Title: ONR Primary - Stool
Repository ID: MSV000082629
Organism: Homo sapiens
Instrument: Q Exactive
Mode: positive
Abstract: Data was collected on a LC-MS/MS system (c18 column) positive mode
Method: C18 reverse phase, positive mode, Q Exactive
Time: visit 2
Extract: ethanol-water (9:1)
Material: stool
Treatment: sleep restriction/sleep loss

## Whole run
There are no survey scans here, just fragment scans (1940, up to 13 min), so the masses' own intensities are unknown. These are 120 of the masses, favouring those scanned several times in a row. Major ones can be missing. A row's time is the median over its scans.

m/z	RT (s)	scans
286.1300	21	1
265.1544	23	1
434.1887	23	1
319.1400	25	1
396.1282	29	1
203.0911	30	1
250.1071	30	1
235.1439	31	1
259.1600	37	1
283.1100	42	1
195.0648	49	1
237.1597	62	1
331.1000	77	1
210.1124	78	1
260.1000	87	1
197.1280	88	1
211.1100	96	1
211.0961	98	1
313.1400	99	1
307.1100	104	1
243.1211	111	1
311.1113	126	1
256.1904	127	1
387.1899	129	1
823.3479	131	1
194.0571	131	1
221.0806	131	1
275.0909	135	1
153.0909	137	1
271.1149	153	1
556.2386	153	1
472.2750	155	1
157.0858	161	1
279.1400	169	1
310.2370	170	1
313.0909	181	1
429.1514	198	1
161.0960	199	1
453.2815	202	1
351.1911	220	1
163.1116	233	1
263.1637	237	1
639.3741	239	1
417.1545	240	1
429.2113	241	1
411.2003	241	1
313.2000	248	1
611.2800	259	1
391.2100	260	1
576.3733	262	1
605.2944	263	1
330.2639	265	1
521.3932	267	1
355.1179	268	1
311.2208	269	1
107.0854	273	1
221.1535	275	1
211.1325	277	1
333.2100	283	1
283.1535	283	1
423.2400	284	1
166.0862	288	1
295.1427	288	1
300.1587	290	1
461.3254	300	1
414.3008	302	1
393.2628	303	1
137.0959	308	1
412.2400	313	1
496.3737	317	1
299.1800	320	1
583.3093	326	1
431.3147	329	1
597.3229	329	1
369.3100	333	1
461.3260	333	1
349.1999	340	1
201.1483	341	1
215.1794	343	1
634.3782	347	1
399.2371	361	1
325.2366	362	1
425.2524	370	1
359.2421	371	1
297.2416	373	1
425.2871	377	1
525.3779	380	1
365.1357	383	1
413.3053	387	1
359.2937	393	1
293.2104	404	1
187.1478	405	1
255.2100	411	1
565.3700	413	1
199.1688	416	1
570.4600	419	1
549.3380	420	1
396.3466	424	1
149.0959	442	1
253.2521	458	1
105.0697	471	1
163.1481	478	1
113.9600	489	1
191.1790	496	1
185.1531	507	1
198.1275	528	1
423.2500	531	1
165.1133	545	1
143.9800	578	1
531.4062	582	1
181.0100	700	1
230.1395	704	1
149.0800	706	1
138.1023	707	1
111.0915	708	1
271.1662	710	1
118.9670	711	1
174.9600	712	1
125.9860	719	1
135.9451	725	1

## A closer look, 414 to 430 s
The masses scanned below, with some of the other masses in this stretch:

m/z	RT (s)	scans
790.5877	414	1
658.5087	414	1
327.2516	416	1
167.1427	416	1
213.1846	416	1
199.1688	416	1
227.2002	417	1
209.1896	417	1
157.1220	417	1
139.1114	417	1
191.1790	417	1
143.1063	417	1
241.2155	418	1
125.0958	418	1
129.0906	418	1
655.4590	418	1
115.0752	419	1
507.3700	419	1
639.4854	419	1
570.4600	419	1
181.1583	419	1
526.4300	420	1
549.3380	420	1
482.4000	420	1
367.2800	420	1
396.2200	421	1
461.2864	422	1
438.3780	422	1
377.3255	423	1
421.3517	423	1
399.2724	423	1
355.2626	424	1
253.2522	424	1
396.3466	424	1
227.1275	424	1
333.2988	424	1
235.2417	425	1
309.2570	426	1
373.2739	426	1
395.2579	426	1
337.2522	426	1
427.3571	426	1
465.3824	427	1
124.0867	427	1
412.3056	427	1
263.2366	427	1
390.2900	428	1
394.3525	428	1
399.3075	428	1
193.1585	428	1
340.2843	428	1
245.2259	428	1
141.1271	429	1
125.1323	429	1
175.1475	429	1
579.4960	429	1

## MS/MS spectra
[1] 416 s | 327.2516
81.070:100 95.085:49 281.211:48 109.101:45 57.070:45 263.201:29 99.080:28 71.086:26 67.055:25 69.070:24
Ion C19H35O4+, likely [M+H]+ of C19H34O4; structure open. Estimated probability 0.87.
Fragment ions:
- 57.070 = C4H9+
- 67.055 = C5H7+
- 69.070 = C5H9+
- 71.086 = C5H11+
- 81.070 = C6H9+
- 95.085 = C7H11+
- 99.080 = C6H11O+
- 109.101 = C8H13+
- 263.201 = C17H27O2+
- 281.211 = C17H29O3+ (loss of C2H6O)

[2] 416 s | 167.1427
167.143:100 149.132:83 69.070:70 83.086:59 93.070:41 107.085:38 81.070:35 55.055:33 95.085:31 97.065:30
Composition C11H19O+; not identified further. Estimated probability 1.00.
Fragment ions:
- 55.055 = C4H7+ (loss of C7H12O)
- 69.070 = C5H9+ (loss of C6H10O)
- 81.070 = C6H9+ (loss of C5H10O)
- 83.086 = C6H11+ (loss of C5H8O)
- 93.070 = C7H9+ (loss of C4H10O)
- 95.085 = C7H11+ (loss of C4H8O)
- 97.065 = C6H9O+ (loss of C5H10)
- 107.085 = C8H11+ (loss of C3H8O)
- 149.132 = C11H17+ (loss of H2O)
- 167.143 = precursor

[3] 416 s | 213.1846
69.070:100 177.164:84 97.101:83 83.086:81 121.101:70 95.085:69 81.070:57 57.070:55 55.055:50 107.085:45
Composition C13H25O2+; not identified further. Estimated probability 1.00.
Fragment ions:
- 55.055 = C4H7+ (loss of C9H18O2)
- 57.070 = C4H9+ (loss of C9H16O2)
- 69.070 = C5H9+ (loss of C8H16O2)
- 81.070 = C6H9+ (loss of C7H16O2)
- 83.086 = C6H11+ (loss of C7H14O2)
- 95.085 = C7H11+ (loss of C6H14O2)
- 97.101 = C7H13+ (loss of C6H12O2)
- 107.085 = C8H11+
- 177.164 = C13H21+ (loss of 2 H2O)
Structure candidates, most likely first:
- 0.04 13-Hydroxytridecanoic acid, O=C(O)CCCCCCCCCCCCO as [M+H-H2O]+
- 0.04 delta-Tridecalactone, CCCCCCCCC1CCCC(=O)O1 as [M+H]+
- 0.03 8-hydroxytridecanoic acid, CCCCCC(O)CCCCCCC(=O)O as [M+H-H2O]+
- 0.89 not listed

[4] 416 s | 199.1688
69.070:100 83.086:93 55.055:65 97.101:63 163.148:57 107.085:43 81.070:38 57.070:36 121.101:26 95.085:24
Composition C12H23O2+; not identified further. Estimated probability 1.00.
Fragment ions:
- 55.055 = C4H7+ (loss of C8H16O2)
- 57.070 = C4H9+ (loss of C8H14O2)
- 69.070 = C5H9+ (loss of C7H14O2)
- 81.070 = C6H9+ (loss of C6H14O2)
- 83.086 = C6H11+ (loss of C6H12O2)
- 95.085 = C7H11+ (loss of C5H12O2)
- 97.101 = C7H13+ (loss of C5H10O2)
- 107.085 = C8H11+
- 163.148 = C12H19+ (loss of 2 H2O)

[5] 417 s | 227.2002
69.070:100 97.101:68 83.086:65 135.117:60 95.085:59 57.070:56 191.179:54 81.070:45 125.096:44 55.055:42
Composition C14H27O2+; not identified further. Estimated probability 1.00.
Fragment ions:
- 55.055 = C4H7+ (loss of C10H20O2)
- 57.070 = C4H9+ (loss of C10H18O2)
- 69.070 = C5H9+ (loss of C9H18O2)
- 81.070 = C6H9+ (loss of C8H18O2)
- 83.086 = C6H11+ (loss of C8H16O2)
- 95.085 = C7H11+ (loss of C7H16O2)
- 97.101 = C7H13+ (loss of C7H14O2)
- 125.096 = C8H13O+ (loss of C6H14O)
- 191.179 = C14H23+ (loss of 2 H2O)

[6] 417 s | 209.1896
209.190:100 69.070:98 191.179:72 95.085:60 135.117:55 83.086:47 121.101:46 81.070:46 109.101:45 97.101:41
Composition C14H25O+; not identified further. Estimated probability 1.00. Likely class: Fatty Acyls.
Fragment ions:
- 69.070 = C5H9+ (loss of C9H16O)
- 81.070 = C6H9+ (loss of C8H16O)
- 83.086 = C6H11+ (loss of C8H14O)
- 95.085 = C7H11+ (loss of C7H14O)
- 97.101 = C7H13+ (loss of C7H12O)
- 109.101 = C8H13+ (loss of C6H12O)
- 135.117 = C10H15+ (loss of C4H10O)
- 191.179 = C14H23+ (loss of H2O)
- 209.190 = precursor

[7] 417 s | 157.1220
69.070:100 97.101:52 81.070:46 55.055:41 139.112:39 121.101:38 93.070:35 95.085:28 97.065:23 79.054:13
[M+H]+ of C9H16O2; a weak lead is Delta-nonalactone, CCCCC1CCCC(=O)O1 or something close to it. Estimated probability 0.50. Likely class: Lactones.
Fragment ions:
- 55.055 = C4H7+ (loss of C5H10O2)
- 69.070 = C5H9+ (loss of C4H8O2)
- 79.054 = C6H7+
- 81.070 = C6H9+ (loss of C3H8O2)
- 93.070 = C7H9+
- 95.085 = C7H11+ (loss of C2H6O2)
- 97.065 = C6H9O+ (loss of C3H8O)
- 97.101 = C7H13+ (loss of C2H4O2)
- 139.112 = C9H15O+ (loss of H2O)
Structure candidates for C9H16O2 [M+H]+, most likely first:
- 0.24 Delta-nonalactone, CCCCC1CCCC(=O)O1
- 0.14 -Nonanolactone, CCCCCC1CCC(=O)O1
- 0.05 3-Methyl-4-octanolide, CCCCC1OC(=O)CC1C
- 0.03 4-Hydroxynonenal, CCCCCC(O)C=CC=O
- 0.54 not listed

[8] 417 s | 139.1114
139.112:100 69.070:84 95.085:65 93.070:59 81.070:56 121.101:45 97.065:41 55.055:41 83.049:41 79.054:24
Elutes with scan 7, and the two masses fit one molecule, C9H16O2, as [M+H]+ there and [M+H-H2O]+ here. That would make the ion C9H15O+.
Fragment ions:
- 55.055 = C4H7+ (loss of C5H8O)
- 69.070 = C5H9+ (loss of C4H6O)
- 79.054 = C6H7+ (loss of C3H8O)
- 81.070 = C6H9+ (loss of C3H6O)
- 83.049 = C5H7O+ (loss of C4H8)
- 93.070 = C7H9+ (loss of C2H6O)
- 95.085 = C7H11+ (loss of C2H4O)
- 97.065 = C6H9O+ (loss of C3H6)
- 139.112 = precursor

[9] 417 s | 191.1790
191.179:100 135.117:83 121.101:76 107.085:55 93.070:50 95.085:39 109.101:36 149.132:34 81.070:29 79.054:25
Composition C14H23+; not identified further. Estimated probability 1.00.
Fragment ions:
- 79.054 = C6H7+ (loss of C8H16)
- 81.070 = C6H9+ (loss of C8H14)
- 93.070 = C7H9+ (loss of C7H14)
- 95.085 = C7H11+ (loss of C7H12)
- 107.085 = C8H11+ (loss of C6H12)
- 109.101 = C8H13+ (loss of C6H10)
- 135.117 = C10H15+ (loss of C4H8)
- 149.132 = C11H17+ (loss of C3H6)
- 191.179 = precursor

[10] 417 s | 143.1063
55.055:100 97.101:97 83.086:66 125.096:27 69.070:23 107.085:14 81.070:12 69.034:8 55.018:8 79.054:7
Ion C8H15O2+, likely [M+H]+ of C8H14O2; structure open. Estimated probability 0.95.
Fragment ions:
- 55.018 = C3H3O+ (loss of C5H12O)
- 55.055 = C4H7+ (loss of C4H8O2)
- 69.034 = C4H5O+ (loss of C4H10O)
- 69.070 = C5H9+ (loss of C3H6O2)
- 79.054 = C6H7+
- 81.070 = C6H9+ (loss of C2H6O2)
- 83.086 = C6H11+ (loss of C2H4O2)
- 97.101 = C7H13+ (loss of CH2O2)
- 107.085 = C8H11+ (loss of 2 H2O)
- 125.096 = C8H13O+ (loss of H2O)
Structure candidates for C8H14O2 [M+H]+, most likely first:
- 0.26 CCCC1CCCC(=O)O1
- 0.13 gamma-Octanolactone, CCCCC1CCC(=O)O1
- 0.03 6,6-dimethyloxepan-2-one, CC1(C)CCCC(=O)OC1
- 0.58 not listed

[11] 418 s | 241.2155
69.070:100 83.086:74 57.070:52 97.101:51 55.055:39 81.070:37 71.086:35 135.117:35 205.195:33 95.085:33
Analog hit: 16-hydroxypalmitic acid | O=C(O)CCCCCCCCCCCCCCCO | [M+H-H2O]+ | delta -14.0157 | -CH2. That gives C15H29O2+.
Fragment ions:
- 55.055 = C4H7+ (loss of C11H22O2)
- 57.070 = C4H9+ (loss of C11H20O2)
- 69.070 = C5H9+ (loss of C10H20O2)
- 71.086 = C5H11+ (loss of C10H18O2)
- 81.070 = C6H9+ (loss of C9H20O2)
- 83.086 = C6H11+ (loss of C9H18O2)
- 95.085 = C7H11+ (loss of C8H18O2)
- 97.101 = C7H13+ (loss of C8H16O2)
- 205.195 = C15H25+ (loss of 2 H2O)

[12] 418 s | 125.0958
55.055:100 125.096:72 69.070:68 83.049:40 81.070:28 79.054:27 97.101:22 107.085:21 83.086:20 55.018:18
Composition C8H13O+; not identified further. Estimated probability 1.00.
Fragment ions:
- 55.018 = C3H3O+ (loss of C5H10)
- 55.055 = C4H7+ (loss of C4H6O)
- 69.070 = C5H9+ (loss of C3H4O)
- 79.054 = C6H7+ (loss of C2H6O)
- 81.070 = C6H9+ (loss of C2H4O)
- 83.049 = C5H7O+ (loss of C3H6)
- 83.086 = C6H11+ (loss of C2H2O)
- 97.101 = C7H13+ (loss of CO)
- 107.085 = C8H11+ (loss of H2O)
- 125.096 = precursor

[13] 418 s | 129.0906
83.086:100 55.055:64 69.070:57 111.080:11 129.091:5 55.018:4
Ion C7H13O2+, likely [M+H]+ of C7H12O2; structure open. Estimated probability 0.94.
Fragment ions:
- 55.018 = C3H3O+ (loss of C4H10O)
- 55.055 = C4H7+ (loss of C3H6O2)
- 69.070 = C5H9+ (loss of C2H4O2)
- 83.086 = C6H11+ (loss of CH2O2)
- 111.080 = C7H11O+ (loss of H2O)
- 129.091 = precursor
Structure candidates for C7H12O2 [M+H]+, most likely first:
- 0.04 CCC1CCCC(=O)O1
- 0.04 4-butan-2-yloxetan-2-one, CCC(C)C1CC(=O)O1
- 0.04 CC1CCC(=O)OC1C
- 0.88 not listed

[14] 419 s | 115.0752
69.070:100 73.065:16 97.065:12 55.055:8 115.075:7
Ion C6H11O2+, likely [M+H]+ of C6H10O2; structure open. Estimated probability 0.97. Likely class: Lactones.
Fragment ions:
- 55.055 = C4H7+ (loss of C2H4O2)
- 69.070 = C5H9+ (loss of CH2O2)
- 73.065 = C4H9O+ (loss of C2H2O)
- 97.065 = C6H9O+ (loss of H2O)
- 115.075 = precursor

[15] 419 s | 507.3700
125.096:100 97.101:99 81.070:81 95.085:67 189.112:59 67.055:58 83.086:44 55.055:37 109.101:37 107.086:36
Best ion formula, uncertain: C30H51O6+.
Fragment ions:
- 55.055 = C4H7+
- 67.055 = C5H7+
- 81.070 = C6H9+
- 83.086 = C6H11+
- 95.085 = C7H11+
- 97.101 = C7H13+
- 107.086 = C8H11+
- 109.101 = C8H13+
- 125.096 = C8H13O+
- 189.112 = C9H17O4+

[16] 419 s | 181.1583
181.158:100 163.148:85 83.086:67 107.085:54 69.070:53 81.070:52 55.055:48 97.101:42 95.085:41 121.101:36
Composition C12H21O+; not identified further. Estimated probability 1.00.
Fragment ions:
- 55.055 = C4H7+ (loss of C8H14O)
- 69.070 = C5H9+ (loss of C7H12O)
- 81.070 = C6H9+ (loss of C6H12O)
- 83.086 = C6H11+ (loss of C6H10O)
- 95.085 = C7H11+ (loss of C5H10O)
- 97.101 = C7H13+ (loss of C5H8O)
- 107.085 = C8H11+ (loss of C4H10O)
- 163.148 = C12H19+ (loss of H2O)
- 181.158 = precursor

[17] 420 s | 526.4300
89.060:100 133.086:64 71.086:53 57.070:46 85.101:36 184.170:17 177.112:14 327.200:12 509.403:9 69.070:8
Ion C27H60NO8+, likely [M+NH4]+ of C27H56O8; structure open. Estimated probability 0.95. Likely class: Organooxygen compounds.
Fragment ions:
- 57.070 = C4H9+
- 69.070 = C5H9+
- 71.086 = C5H11+
- 85.101 = C6H13+
- 184.170 = C11H22NO+
- 327.200 = C14H31O8+ (loss of C13H29N)
- 509.403 = C27H57O8+ (loss of NH3)

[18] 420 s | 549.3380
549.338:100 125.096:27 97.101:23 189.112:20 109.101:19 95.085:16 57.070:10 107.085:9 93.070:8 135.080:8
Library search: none. Candidate ion formulas, none certain: C26H49N2O10+ 0.19. Small ions: 125.096 C8H13O+, 109.101 C8H13+, 107.085 C8H11+, 97.101 C7H13+, 95.085 C7H11+, 93.070 C7H9+, 57.070 C4H9+.

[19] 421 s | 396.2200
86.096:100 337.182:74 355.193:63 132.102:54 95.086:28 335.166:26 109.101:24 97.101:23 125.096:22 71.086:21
Formula only (level 4): ion C21H34NO4S+; adduct uncertain.
Fragment ions:
- 71.086 = C5H11+
- 86.096 = C5H12N+
- 95.086 = C7H11+
- 97.101 = C7H13+
- 109.101 = C8H13+
- 125.096 = C8H13O+
- 132.102 = C6H14NO2+
- 335.166 = C19H27O3S+ (loss of C2H7NO)
- 337.182 = C19H29O3S+ (loss of C2H5NO)
- 355.193 = C19H31O4S+ (loss of C2H3N)

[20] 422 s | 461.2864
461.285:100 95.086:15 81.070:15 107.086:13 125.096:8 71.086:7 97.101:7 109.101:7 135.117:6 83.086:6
Best ion formula, uncertain: C25H42NaO6+. This ion alone may not settle the call. Estimated probability 0.72.
Fragment ions:
- 71.086 = C5H11+
- 81.070 = C6H9+
- 83.086 = C6H11+
- 95.086 = C7H11+
- 97.101 = C7H13+
- 107.086 = C8H11+
- 109.101 = C8H13+
- 125.096 = C8H13O+
- 135.117 = C10H15+
- 461.285 = precursor

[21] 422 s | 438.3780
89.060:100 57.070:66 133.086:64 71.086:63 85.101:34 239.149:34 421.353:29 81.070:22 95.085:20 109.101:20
Ion C23H52NO6+, likely [M+NH4]+ of C23H48O6; structure open. Estimated probability 0.96.
Fragment ions:
- 57.070 = C4H9+
- 71.086 = C5H11+
- 81.070 = C6H9+
- 85.101 = C6H13+
- 95.085 = C7H11+
- 109.101 = C8H13+
- 239.149 = C10H23O6+ (loss of C13H29N)
- 421.353 = C23H49O6+ (loss of NH3)
Structure candidates for C23H48O6 [M+NH4]+, most likely first:
- 0.29 2-[2-[2-[2-(2-tridecoxyethoxy)ethoxy]ethoxy]ethoxy]ethanol, CCCCCCCCCCCCCOCCOCCOCCOCCOCCO
- 0.71 not listed

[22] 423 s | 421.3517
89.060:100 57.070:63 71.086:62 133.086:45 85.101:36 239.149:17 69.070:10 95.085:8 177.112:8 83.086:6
Comes out with scan 21, and together they fit one molecule, C23H48O6, as [M+NH4]+ there and [M+H]+ here. The ion is then C23H49O6+.
Fragment ions:
- 57.070 = C4H9+
- 69.070 = C5H9+
- 71.086 = C5H11+
- 83.086 = C6H11+
- 85.101 = C6H13+
- 95.085 = C7H11+
- 239.149 = C10H23O6+ (loss of C13H26)

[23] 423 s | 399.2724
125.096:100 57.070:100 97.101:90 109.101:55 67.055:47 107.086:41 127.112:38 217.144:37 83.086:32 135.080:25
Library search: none. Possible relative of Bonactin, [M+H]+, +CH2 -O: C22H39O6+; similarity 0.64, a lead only. Candidate ion formulas, none certain: C22H39O6+ 0.50. The first would be C22H38O6 as [M+H]+. Assuming C22H39O6+: assigned ions: 217.144 C11H21O4+, 135.080 C9H11O+, 127.112 C8H15O+, 125.096 C8H13O+, 109.101 C8H13+, 107.086 C8H11+, 97.101 C7H13+, 83.086 C6H11+, 67.055 C5H7+, 57.070 C4H9+.

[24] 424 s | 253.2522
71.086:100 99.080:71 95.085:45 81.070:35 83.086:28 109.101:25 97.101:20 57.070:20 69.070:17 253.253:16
Composition C17H33O+; not identified further. Estimated probability 1.00.
Fragment ions:
- 57.070 = C4H9+ (loss of C13H24O)
- 69.070 = C5H9+ (loss of C12H24O)
- 71.086 = C5H11+ (loss of C12H22O)
- 81.070 = C6H9+ (loss of C11H24O)
- 83.086 = C6H11+ (loss of C11H22O)
- 95.085 = C7H11+ (loss of C10H22O)
- 97.101 = C7H13+ (loss of C10H20O)
- 99.080 = C6H11O+ (loss of C11H22)
- 109.101 = C8H13+ (loss of C9H20O)
- 253.253 = precursor

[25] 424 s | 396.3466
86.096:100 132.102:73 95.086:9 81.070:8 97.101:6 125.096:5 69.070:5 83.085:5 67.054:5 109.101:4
Ion C24H46NO3+, likely [M+H]+ of C24H45NO3; structure open. Estimated probability 0.95. Likely class: Carboxylic acids and derivatives.
Fragment ions:
- 67.054 = C5H7+
- 69.070 = C5H9+
- 81.070 = C6H9+
- 83.085 = C6H11+
- 86.096 = C5H12N+
- 95.086 = C7H11+
- 97.101 = C7H13+
- 109.101 = C8H13+
- 125.096 = C8H13O+
- 132.102 = C6H14NO2+

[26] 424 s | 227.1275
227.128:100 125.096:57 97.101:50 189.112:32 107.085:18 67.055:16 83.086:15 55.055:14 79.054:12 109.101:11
Composition C12H19O4+; not identified further. Estimated probability 0.99.
Fragment ions:
- 55.055 = C4H7+ (loss of C8H12O4)
- 67.055 = C5H7+ (loss of C7H12O4)
- 79.054 = C6H7+ (loss of C6H12O4)
- 83.086 = C6H11+ (loss of C6H8O4)
- 97.101 = C7H13+ (loss of C5H6O4)
- 107.085 = C8H11+ (loss of C4H8O4)
- 109.101 = C8H13+ (loss of C4H6O4)
- 125.096 = C8H13O+ (loss of C4H6O3)
- 189.112 = C9H17O4+ (loss of C3H2)
- 227.128 = precursor

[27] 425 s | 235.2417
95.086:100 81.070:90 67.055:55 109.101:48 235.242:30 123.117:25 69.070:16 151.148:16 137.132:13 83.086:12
Composition C17H31+; not identified further. Estimated probability 1.00.
Fragment ions:
- 67.055 = C5H7+ (loss of C12H24)
- 69.070 = C5H9+ (loss of C12H22)
- 81.070 = C6H9+ (loss of C11H22)
- 83.086 = C6H11+ (loss of C11H20)
- 95.086 = C7H11+ (loss of C10H20)
- 109.101 = C8H13+ (loss of C9H18)
- 123.117 = C9H15+ (loss of C8H16)
- 137.132 = C10H17+ (loss of C7H14)
- 151.148 = C11H19+ (loss of C6H12)
- 235.242 = precursor
Structure candidates, most likely first:
- 0.13 heptadeca-8,10-dien-7-ol, CCCCCCC=CC=CC(O)CCCCCC as [M+H-H2O]+
- 0.13 heptadeca-9,11-dien-8-ol, CCCCCC=CC=CC(O)CCCCCCC as [M+H-H2O]+
- 0.13 heptadeca-7,9-dien-6-ol, CCCCCCCC=CC=CC(O)CCCCC as [M+H-H2O]+
- 0.08 3Z,6Z,9Z-Heptadecatriene, CCC=CCC=CCC=CCCCCCCC as [M+H]+
- 0.53 not listed

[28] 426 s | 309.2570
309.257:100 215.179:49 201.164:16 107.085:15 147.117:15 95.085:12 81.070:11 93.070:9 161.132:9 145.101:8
Best ion formula, uncertain: C23H33+. Estimated probability 0.78.
Fragment ions:
- 81.070 = C6H9+
- 93.070 = C7H9+
- 95.085 = C7H11+
- 107.085 = C8H11+
- 145.101 = C11H13+ (loss of C12H20)
- 147.117 = C11H15+ (loss of C12H18)
- 161.132 = C12H17+ (loss of C11H16)
- 201.164 = C15H21+ (loss of C8H12)
- 215.179 = C16H23+ (loss of C7H10)
- 309.257 = precursor

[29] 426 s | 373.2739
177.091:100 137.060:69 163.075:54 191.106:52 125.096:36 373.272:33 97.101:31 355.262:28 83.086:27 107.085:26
Composition C24H37O3+; not identified further. Estimated probability 1.00.
Fragment ions:
- 83.086 = C6H11+
- 97.101 = C7H13+
- 107.085 = C8H11+
- 125.096 = C8H13O+
- 137.060 = C8H9O2+
- 163.075 = C10H11O2+
- 177.091 = C11H13O2+ (loss of C13H24O)
- 191.106 = C12H15O2+ (loss of C12H22O)
- 355.262 = C24H35O2+ (loss of H2O)
- 373.272 = precursor

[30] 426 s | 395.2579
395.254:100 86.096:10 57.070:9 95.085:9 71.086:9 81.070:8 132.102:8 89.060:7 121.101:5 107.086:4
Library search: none. No formula scored well. Small ions: 132.102 C6H14NO2+, 107.086 C8H11+, 95.085 C7H11+, 89.060 C4H9O2+, 86.096 C5H12N+, 81.070 C6H9+, 71.086 C5H11+, 57.070 C4H9+.

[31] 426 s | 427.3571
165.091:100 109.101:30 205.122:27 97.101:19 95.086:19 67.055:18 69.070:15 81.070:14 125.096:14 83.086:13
[M+H]+ of C29H46O2; a weak lead is CC(C)=CCCC(C)=CCCC(C)CCCC1(C)CCc2c(C)c(O)c(C)c(C)c2O1 or something close to it. Estimated probability 0.50.
Fragment ions:
- 67.055 = C5H7+
- 69.070 = C5H9+
- 81.070 = C6H9+
- 83.086 = C6H11+
- 95.086 = C7H11+
- 97.101 = C7H13+
- 109.101 = C8H13+
- 125.096 = C8H13O+
- 165.091 = C10H13O2+
- 205.122 = C13H17O2+
Structure candidates for C29H46O2 [M+H]+, most likely first:
- 0.33 CC(C)=CCCC(C)=CCCC(C)CCCC1(C)CCc2c(C)c(O)c(C)c(C)c2O1
- 0.67 not listed

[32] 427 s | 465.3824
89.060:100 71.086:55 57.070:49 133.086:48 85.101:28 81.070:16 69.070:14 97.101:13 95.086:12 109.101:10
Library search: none. No formula scored well. Small ions: 133.086 C6H13O3+, 109.101 C8H13+, 97.101 C7H13+, 95.086 C7H11+, 89.060 C4H9O2+, 85.101 C6H13+, 81.070 C6H9+, 71.086 C5H11+, 69.070 C5H9+, 57.070 C4H9+.

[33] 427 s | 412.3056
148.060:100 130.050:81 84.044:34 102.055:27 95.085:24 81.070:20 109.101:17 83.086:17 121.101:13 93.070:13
Tentatively the lipid FA 18:1 amide of glutamic acid (C23H41NO5, [M+H]+). Estimated probability 0.52.
Fragment ions:
- 81.070 = C6H9+
- 83.086 = C6H11+
- 84.044 = C4H6NO+
- 93.070 = C7H9+
- 95.085 = C7H11+
- 102.055 = C4H8NO2+
- 109.101 = C8H13+
- 130.050 = C5H8NO3+
- 148.060 = C5H10NO4+

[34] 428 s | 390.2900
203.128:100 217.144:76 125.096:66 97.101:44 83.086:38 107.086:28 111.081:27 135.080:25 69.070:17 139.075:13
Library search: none. No formula scored well. Small ions: 139.075 C8H11O2+, 135.080 C9H11O+, 125.096 C8H13O+, 111.081 C7H11O+, 107.086 C8H11+, 97.101 C7H13+, 83.086 C6H11+, 69.070 C5H9+.

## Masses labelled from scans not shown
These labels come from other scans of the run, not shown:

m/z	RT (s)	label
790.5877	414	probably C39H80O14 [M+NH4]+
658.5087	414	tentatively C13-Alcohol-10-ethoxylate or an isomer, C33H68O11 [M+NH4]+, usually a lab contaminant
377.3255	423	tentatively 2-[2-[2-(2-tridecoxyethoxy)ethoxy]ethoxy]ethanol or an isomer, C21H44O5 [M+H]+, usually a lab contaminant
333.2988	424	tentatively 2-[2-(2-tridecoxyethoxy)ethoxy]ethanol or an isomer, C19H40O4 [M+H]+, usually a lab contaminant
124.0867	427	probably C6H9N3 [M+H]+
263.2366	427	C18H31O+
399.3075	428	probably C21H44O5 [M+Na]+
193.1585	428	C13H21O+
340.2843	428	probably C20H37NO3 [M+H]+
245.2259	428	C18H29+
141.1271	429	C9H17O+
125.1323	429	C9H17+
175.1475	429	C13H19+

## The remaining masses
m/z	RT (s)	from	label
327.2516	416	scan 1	probably C19H34O4 [M+H]+
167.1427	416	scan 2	C11H19O+
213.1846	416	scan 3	C13H25O2+
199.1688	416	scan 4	C12H23O2+
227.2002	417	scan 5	C14H27O2+
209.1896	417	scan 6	C14H25O+
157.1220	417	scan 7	tentatively Delta-nonalactone or an isomer, C9H16O2 [M+H]+
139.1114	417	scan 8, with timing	probably [M+H-H2O]+ of the molecule that gives 157.1220 (tentatively Delta-nonalactone or an isomer)
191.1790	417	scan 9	C14H23+
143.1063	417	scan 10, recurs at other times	probably C8H14O2 [M+H]+ (perhaps background, or a peak's tail)
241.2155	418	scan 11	C15H29O2+
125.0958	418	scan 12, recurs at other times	C8H13O+ (perhaps background, or a peak's tail)
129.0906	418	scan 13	probably C7H12O2 [M+H]+
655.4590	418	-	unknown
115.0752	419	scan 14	probably C6H10O2 [M+H]+
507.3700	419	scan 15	tentatively C30H51O6+
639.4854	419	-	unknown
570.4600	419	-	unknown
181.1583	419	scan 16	C12H21O+
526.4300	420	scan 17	probably C27H56O8 [M+NH4]+
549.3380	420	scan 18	unknown
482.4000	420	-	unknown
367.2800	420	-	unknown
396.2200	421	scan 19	C21H34NO4S+
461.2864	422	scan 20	tentatively C25H42NaO6+
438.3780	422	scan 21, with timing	probably [M+NH4]+ of the molecule that gives 421.3517 (C23H48O6)
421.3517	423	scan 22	probably C23H48O6 [M+H]+
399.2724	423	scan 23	unknown
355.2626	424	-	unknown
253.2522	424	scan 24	C17H33O+
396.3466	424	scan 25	probably C24H45NO3 [M+H]+
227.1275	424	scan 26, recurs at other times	C12H19O4+ (perhaps background, or a peak's tail)
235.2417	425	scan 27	C17H31+
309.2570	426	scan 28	tentatively C23H33+
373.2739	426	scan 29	C24H37O3+
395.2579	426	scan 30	unknown
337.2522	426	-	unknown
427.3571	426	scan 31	tentatively CC(C)=CCCC(C)=CCCC(C)CCCC1(C)CCc2c(C)c(O)c(C)c(C)c2O1 or an isomer, C29H46O2 [M+H]+
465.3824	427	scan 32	unknown
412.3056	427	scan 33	tentatively FA 18:1 amide of glutamic acid, C23H41NO5 [M+H]+
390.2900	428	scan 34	unknown
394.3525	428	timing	probably [M+NH4]+ of the molecule that gives 377.3255 (C21H44O5), usually a lab contaminant
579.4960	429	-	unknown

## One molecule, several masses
- At 417 s, 2 masses probably come from one molecule, tentatively Delta-nonalactone or an isomer (C9H16O2): 157.1220 [M+H]+ and 139.1114 [M+H-H2O]+.
- At 423 s, 2 masses probably come from one molecule, tentatively 2-[2-[2-(2-tridecoxyethoxy)ethoxy]ethoxy]ethanol or an isomer (C21H44O5), usually a lab contaminant: 377.3255 [M+H]+ and 394.3525 [M+NH4]+.
- At 423 s, 2 masses probably come from one molecule, C23H48O6: 421.3517 [M+H]+ and 438.3780 [M+NH4]+.